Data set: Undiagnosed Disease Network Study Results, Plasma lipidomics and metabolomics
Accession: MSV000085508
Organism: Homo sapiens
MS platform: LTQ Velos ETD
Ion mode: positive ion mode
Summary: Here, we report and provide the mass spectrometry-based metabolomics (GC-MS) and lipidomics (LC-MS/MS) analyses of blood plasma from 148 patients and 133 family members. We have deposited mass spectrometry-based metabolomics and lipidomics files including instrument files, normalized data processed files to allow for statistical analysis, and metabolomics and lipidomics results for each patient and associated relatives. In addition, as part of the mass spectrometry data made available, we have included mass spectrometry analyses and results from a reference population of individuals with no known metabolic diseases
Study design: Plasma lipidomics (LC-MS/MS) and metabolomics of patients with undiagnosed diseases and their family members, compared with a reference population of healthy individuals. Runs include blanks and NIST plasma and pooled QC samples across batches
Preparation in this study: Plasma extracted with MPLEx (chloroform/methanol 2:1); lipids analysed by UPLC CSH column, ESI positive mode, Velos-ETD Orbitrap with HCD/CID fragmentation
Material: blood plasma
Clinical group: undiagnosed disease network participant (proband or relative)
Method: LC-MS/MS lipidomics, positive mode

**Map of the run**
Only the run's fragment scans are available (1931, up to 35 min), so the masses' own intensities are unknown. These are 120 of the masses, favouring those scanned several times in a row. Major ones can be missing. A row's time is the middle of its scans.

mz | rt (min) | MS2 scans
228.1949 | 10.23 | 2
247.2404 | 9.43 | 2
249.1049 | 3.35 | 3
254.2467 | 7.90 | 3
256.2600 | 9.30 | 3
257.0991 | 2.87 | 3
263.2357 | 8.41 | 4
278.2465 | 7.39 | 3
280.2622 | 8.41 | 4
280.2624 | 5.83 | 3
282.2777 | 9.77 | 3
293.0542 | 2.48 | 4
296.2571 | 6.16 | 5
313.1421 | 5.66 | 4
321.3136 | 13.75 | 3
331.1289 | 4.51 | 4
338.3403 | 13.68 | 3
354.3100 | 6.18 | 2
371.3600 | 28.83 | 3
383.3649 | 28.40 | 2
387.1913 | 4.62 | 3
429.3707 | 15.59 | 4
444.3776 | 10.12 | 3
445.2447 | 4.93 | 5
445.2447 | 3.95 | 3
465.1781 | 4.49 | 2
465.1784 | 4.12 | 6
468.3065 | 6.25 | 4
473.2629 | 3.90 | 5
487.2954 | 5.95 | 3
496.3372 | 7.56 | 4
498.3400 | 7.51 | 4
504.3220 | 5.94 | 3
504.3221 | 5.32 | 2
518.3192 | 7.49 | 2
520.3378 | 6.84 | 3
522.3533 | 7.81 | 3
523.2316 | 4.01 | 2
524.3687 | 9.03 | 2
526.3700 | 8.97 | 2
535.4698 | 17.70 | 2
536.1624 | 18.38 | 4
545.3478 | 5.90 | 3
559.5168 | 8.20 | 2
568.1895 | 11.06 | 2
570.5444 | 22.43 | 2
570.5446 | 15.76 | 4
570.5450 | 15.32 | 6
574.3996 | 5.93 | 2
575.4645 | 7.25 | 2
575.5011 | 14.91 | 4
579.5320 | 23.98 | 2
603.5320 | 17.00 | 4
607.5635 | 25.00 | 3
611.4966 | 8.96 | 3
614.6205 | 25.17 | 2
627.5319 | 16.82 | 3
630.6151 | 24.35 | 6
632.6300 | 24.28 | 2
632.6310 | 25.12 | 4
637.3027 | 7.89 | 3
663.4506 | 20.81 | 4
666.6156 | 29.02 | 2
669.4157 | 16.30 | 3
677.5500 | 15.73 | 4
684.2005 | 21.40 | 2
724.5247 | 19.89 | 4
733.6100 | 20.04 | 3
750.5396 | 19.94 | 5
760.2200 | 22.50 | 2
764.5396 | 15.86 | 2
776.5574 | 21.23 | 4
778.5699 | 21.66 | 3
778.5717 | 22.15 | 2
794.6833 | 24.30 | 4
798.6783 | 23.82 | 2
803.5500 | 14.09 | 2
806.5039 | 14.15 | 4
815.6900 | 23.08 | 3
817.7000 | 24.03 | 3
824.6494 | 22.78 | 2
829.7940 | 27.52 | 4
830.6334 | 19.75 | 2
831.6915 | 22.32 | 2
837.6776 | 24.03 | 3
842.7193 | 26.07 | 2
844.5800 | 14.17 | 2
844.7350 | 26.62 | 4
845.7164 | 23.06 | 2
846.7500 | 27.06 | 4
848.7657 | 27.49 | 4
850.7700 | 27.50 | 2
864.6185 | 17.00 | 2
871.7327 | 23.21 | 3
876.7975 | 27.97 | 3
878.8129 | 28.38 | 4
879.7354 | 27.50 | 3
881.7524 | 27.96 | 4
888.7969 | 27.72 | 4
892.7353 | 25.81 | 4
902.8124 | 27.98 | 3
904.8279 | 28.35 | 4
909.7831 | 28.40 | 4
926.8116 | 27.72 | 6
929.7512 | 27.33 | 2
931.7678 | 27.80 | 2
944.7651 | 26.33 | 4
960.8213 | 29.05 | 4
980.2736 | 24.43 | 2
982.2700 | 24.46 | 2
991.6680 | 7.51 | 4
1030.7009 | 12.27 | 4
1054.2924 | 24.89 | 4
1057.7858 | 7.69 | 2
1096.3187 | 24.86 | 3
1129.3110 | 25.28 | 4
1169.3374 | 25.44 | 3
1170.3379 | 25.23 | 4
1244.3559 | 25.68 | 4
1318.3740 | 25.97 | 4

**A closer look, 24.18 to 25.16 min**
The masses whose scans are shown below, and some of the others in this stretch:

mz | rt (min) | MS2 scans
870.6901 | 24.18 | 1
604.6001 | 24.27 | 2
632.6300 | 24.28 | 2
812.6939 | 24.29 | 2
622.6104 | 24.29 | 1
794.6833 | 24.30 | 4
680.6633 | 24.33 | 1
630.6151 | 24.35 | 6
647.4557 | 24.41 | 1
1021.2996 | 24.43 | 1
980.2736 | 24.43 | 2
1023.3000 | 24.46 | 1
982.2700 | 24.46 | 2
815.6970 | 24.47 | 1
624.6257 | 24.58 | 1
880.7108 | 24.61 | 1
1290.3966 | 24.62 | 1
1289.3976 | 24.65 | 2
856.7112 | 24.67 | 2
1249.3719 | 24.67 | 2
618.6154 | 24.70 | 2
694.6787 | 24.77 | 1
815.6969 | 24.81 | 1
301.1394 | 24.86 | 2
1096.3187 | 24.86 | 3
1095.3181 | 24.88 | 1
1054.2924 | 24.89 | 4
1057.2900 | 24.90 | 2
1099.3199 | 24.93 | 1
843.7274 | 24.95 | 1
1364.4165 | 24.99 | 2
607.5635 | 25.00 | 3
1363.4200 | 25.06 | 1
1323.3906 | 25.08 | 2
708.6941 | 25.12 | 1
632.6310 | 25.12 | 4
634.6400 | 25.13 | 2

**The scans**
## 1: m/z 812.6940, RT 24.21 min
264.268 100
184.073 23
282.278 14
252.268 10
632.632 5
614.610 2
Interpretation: Fragments are those of a hexosylceramide. Mass fits HexCer 18:1;O2/24:0, C48H93NO8, as [M+H]+. Double-bond positions are not determined.
Peaks:
- 252.268 C17H34N+
- 264.268 C18H34N+
- 282.278 C18H36NO+
- 632.632 C42H82NO2+

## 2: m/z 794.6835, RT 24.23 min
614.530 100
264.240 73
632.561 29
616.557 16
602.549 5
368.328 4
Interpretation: Best ion formula, uncertain: C48H92NO7+.

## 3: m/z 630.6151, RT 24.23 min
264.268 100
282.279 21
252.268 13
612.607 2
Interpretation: Tentatively the lipid Cer 42:2;O2 (C42H81NO3, [M+H-H2O]+).
Peaks:
- 252.268 C17H34N+
- 264.268 C18H34N+
- 282.279 C18H36NO+

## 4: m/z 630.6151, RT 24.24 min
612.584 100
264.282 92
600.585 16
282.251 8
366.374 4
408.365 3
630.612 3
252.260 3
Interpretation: Composition C42H80NO2+; not identified further. A better scan would help confirm this.

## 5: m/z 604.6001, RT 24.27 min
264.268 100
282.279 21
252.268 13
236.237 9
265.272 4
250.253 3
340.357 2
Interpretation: [M+H-H2O]+ of Cer 18:1;O2/22:0, C40H79NO3 (rule-based lipid annotation).
Peaks:
- 236.237 C16H30N+
- 252.268 C17H34N+
- 264.268 C18H34N+
- 282.279 C18H36NO+

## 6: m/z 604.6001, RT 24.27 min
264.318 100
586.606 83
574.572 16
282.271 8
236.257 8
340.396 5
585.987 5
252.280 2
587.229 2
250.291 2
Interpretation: Composition C40H78NO2+; not identified further. A better scan would help confirm this. Much of the strong signal is not assigned to this ion.

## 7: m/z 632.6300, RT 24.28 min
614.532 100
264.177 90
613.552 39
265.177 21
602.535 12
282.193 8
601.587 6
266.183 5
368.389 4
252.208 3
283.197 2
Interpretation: Composition C42H82NO2+; not identified further. A better scan would help confirm this. Much of the strong signal is not assigned to this ion.

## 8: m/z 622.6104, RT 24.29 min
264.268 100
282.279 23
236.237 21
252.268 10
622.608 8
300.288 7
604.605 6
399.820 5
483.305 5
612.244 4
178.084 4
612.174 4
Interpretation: Appears at about the same time as scan 5, and the two masses fit one molecule, C40H79NO3, as [M+H-H2O]+ there and [M+H]+ here. Cer 18:1;O2/22:0, C40H79NO3, [M+H]+; ceramide by its class-specific fragments.
Peaks:
- 236.237 C16H30N+
- 252.268 C17H34N+
- 264.268 C18H34N+
- 282.279 C18H36NO+
- 622.608 C40H80NO3+ (precursor)

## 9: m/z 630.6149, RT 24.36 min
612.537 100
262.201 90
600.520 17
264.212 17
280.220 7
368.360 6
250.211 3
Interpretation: Best ion formula, uncertain: C42H80NO2+. A better scan would help confirm this. Much of the strong signal is not assigned to this ion.

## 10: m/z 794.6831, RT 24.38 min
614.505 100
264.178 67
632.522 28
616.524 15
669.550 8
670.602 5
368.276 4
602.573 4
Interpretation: Composition C48H92NO7+; not identified further. A better scan would help confirm this. Much of the strong signal is not assigned to this ion.

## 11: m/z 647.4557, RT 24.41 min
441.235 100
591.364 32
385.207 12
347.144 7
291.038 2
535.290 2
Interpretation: Composition C42H64O3P+; not identified further. A better scan would help confirm this.

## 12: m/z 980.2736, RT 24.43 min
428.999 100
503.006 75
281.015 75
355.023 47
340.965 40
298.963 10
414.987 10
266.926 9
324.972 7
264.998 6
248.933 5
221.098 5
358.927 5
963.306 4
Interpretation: Reads as siloxane background ion. A better scan would help confirm this.

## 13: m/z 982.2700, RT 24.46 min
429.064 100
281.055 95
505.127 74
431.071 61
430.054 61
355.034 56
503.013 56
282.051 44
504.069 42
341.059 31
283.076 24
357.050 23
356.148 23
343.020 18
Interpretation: Reads as siloxane background ion. A better scan would help confirm this.

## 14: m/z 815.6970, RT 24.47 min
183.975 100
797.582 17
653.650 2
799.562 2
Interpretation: Composition C47H96N2O6P+; not identified further. A better scan would help confirm this.

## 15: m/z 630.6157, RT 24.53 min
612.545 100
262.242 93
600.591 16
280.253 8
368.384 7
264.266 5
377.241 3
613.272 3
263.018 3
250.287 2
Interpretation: Best ion formula, uncertain: C42H80NO2+. A better scan would help confirm this. Much of the strong signal is not assigned to this ion.

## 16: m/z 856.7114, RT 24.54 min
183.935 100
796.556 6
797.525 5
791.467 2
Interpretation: Best ion formula, uncertain: C50H99NO7P+. A better scan would help confirm this. Much of the strong signal is not assigned to this ion.

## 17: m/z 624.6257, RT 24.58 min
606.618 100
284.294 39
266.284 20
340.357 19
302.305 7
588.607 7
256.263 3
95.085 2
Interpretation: Cer 40:0;O2, C40H81NO3, [M+H]+ (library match). Only the total of carbons and double bonds is known. Belongs to ceramide.
Peaks:
- 95.085 C7H11+
- 256.263 C16H34NO+
- 266.284 C18H36N+
- 284.294 C18H38NO+
- 302.305 C18H40NO2+
- 340.357 C22H46NO+
- 588.607 C40H78NO+
- 606.618 C40H80NO2+

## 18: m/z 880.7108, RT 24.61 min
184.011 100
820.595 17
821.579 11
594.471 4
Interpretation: Composition C52H99NO7P+; not identified further. A better scan would help confirm this. Much of the strong signal is not assigned to this ion.

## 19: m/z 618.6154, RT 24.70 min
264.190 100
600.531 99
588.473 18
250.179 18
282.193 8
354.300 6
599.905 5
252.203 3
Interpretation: Composition C41H80NO2+; not identified further. A better scan would help confirm this. Much of the strong signal is not assigned to this ion.

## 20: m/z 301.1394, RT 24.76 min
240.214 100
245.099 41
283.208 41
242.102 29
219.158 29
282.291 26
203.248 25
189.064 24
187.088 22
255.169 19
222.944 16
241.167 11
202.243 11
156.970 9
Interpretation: Composition C16H22NaO4+; not identified further. Another ion of the same compound would help confirm this.

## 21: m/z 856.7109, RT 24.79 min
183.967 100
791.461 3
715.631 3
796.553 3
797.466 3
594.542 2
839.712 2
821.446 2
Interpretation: Composition C50H99NO7P+; not identified further. A better scan would help confirm this. Much of the strong signal is not assigned to this ion.

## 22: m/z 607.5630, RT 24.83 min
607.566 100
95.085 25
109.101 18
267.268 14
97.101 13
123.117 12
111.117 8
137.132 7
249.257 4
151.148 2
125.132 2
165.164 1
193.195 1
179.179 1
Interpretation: Composition C39H75O4+; not identified further. Class: Glycerolipids.
Peaks:
- 95.085 C7H11+
- 97.101 C7H13+
- 109.101 C8H13+
- 111.117 C8H15+
- 123.117 C9H15+
- 125.132 C9H17+
- 137.132 C10H17+
- 151.148 C11H19+
- 165.164 C12H21+
- 249.257 C18H33+
- 267.268 C18H35O+
- 607.566 C39H75O4+ (precursor)

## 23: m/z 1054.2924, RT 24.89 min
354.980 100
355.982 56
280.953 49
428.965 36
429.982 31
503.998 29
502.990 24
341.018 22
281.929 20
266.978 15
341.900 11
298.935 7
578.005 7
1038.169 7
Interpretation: Reads as siloxane background ion. A better scan would help confirm this.

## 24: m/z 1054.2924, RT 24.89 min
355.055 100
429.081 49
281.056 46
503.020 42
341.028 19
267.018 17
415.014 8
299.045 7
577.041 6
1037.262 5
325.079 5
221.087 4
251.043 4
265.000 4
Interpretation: Reads as siloxane background ion. A better scan would help confirm this.

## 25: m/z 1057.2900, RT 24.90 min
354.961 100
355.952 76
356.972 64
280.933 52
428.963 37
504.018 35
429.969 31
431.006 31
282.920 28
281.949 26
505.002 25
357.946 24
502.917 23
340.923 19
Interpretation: Reads as siloxane background ion. A better scan would help confirm this.

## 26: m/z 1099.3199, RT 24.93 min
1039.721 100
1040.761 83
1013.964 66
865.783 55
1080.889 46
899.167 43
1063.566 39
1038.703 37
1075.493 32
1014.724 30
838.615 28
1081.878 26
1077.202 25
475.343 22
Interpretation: Best ion formula, uncertain: C50H60NaO26+.

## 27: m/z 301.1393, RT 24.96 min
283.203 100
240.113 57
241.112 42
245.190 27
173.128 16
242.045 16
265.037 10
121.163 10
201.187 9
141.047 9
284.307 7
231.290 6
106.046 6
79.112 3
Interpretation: Composition C16H22NaO4+; not identified further. Another ion of the same compound would help confirm this.

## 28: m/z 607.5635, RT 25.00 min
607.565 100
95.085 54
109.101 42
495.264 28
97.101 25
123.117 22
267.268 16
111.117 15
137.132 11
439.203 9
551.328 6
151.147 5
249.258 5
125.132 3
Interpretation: Likely formula C39H76O5 ([M+H-H2O]+, ion C39H75O4+). Class: Glycerolipids.
Peaks:
- 95.085 C7H11+
- 97.101 C7H13+
- 109.101 C8H13+
- 111.117 C8H15+
- 123.117 C9H15+
- 125.132 C9H17+
- 137.132 C10H17+
- 151.147 C11H19+
- 249.258 C18H33+
- 267.268 C18H35O+
- 607.565 C39H75O4+ (precursor)

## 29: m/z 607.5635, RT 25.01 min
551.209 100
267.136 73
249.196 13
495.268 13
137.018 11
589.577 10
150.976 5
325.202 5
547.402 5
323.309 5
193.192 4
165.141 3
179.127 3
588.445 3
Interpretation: Composition C39H75O4+; not identified further. A better scan would help confirm this.

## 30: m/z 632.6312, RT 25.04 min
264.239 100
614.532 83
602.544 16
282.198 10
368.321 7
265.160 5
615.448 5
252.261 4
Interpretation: Composition C42H82NO2+; not identified further. A better scan would help confirm this. Much of the strong signal is not assigned to this ion.

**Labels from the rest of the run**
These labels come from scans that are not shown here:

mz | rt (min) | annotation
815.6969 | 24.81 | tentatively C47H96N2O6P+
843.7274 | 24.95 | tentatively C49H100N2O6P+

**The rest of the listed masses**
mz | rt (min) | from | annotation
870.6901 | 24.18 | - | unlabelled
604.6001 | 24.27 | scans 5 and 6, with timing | probably [M+H-H2O]+ of the molecule that gives 622.6104 (Cer 18:1;O2/22:0)
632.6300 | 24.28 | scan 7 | probably C42H82NO2+ (the spectrum may be mixed)
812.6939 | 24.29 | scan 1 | HexCer 18:1;O2/24:0, C48H93NO8 [M+H]+
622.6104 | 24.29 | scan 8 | Cer 18:1;O2/22:0, C40H79NO3 [M+H]+
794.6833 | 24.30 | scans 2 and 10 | tentatively C48H92NO7+
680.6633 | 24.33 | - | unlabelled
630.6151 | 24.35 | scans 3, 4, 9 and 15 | tentatively Cer 42:2;O2, C42H81NO3 [M+H-H2O]+
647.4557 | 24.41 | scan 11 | probably C42H64O3P+
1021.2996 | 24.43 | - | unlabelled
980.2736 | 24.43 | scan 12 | probably a siloxane background ion
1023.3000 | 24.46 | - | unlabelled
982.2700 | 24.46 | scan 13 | probably a siloxane background ion
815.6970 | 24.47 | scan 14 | probably C47H96N2O6P+
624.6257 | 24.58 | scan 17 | putatively Cer 40:0;O2, C40H81NO3 [M+H]+
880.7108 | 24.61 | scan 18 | probably C52H99NO7P+ (the spectrum may be mixed)
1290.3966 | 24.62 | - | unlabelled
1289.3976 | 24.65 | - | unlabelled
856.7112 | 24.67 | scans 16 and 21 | tentatively C50H99NO7P+ (the spectrum may be mixed)
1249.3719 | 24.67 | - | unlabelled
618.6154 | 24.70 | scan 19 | probably C41H80NO2+ (the spectrum may be mixed)
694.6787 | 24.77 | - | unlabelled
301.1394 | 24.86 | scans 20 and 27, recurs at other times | probably C16H22NaO4+ (perhaps background, or a peak's tail)
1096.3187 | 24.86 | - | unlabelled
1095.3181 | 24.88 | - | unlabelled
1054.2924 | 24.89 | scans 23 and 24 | probably a siloxane background ion
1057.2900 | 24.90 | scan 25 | probably a siloxane background ion
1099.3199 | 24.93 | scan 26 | tentatively C50H60NaO26+
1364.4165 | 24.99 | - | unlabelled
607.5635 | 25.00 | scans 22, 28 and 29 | probably C39H76O5 [M+H-H2O]+
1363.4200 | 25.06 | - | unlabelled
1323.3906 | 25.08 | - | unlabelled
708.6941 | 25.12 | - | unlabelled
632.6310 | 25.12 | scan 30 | probably C42H82NO2+ (the spectrum may be mixed)
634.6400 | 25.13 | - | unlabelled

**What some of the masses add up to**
- At 24.29 min, 2 masses probably come from one molecule, Cer 18:1;O2/22:0 (C40H79NO3): 622.6104 [M+H]+ and 604.6001 [M+H-H2O]+.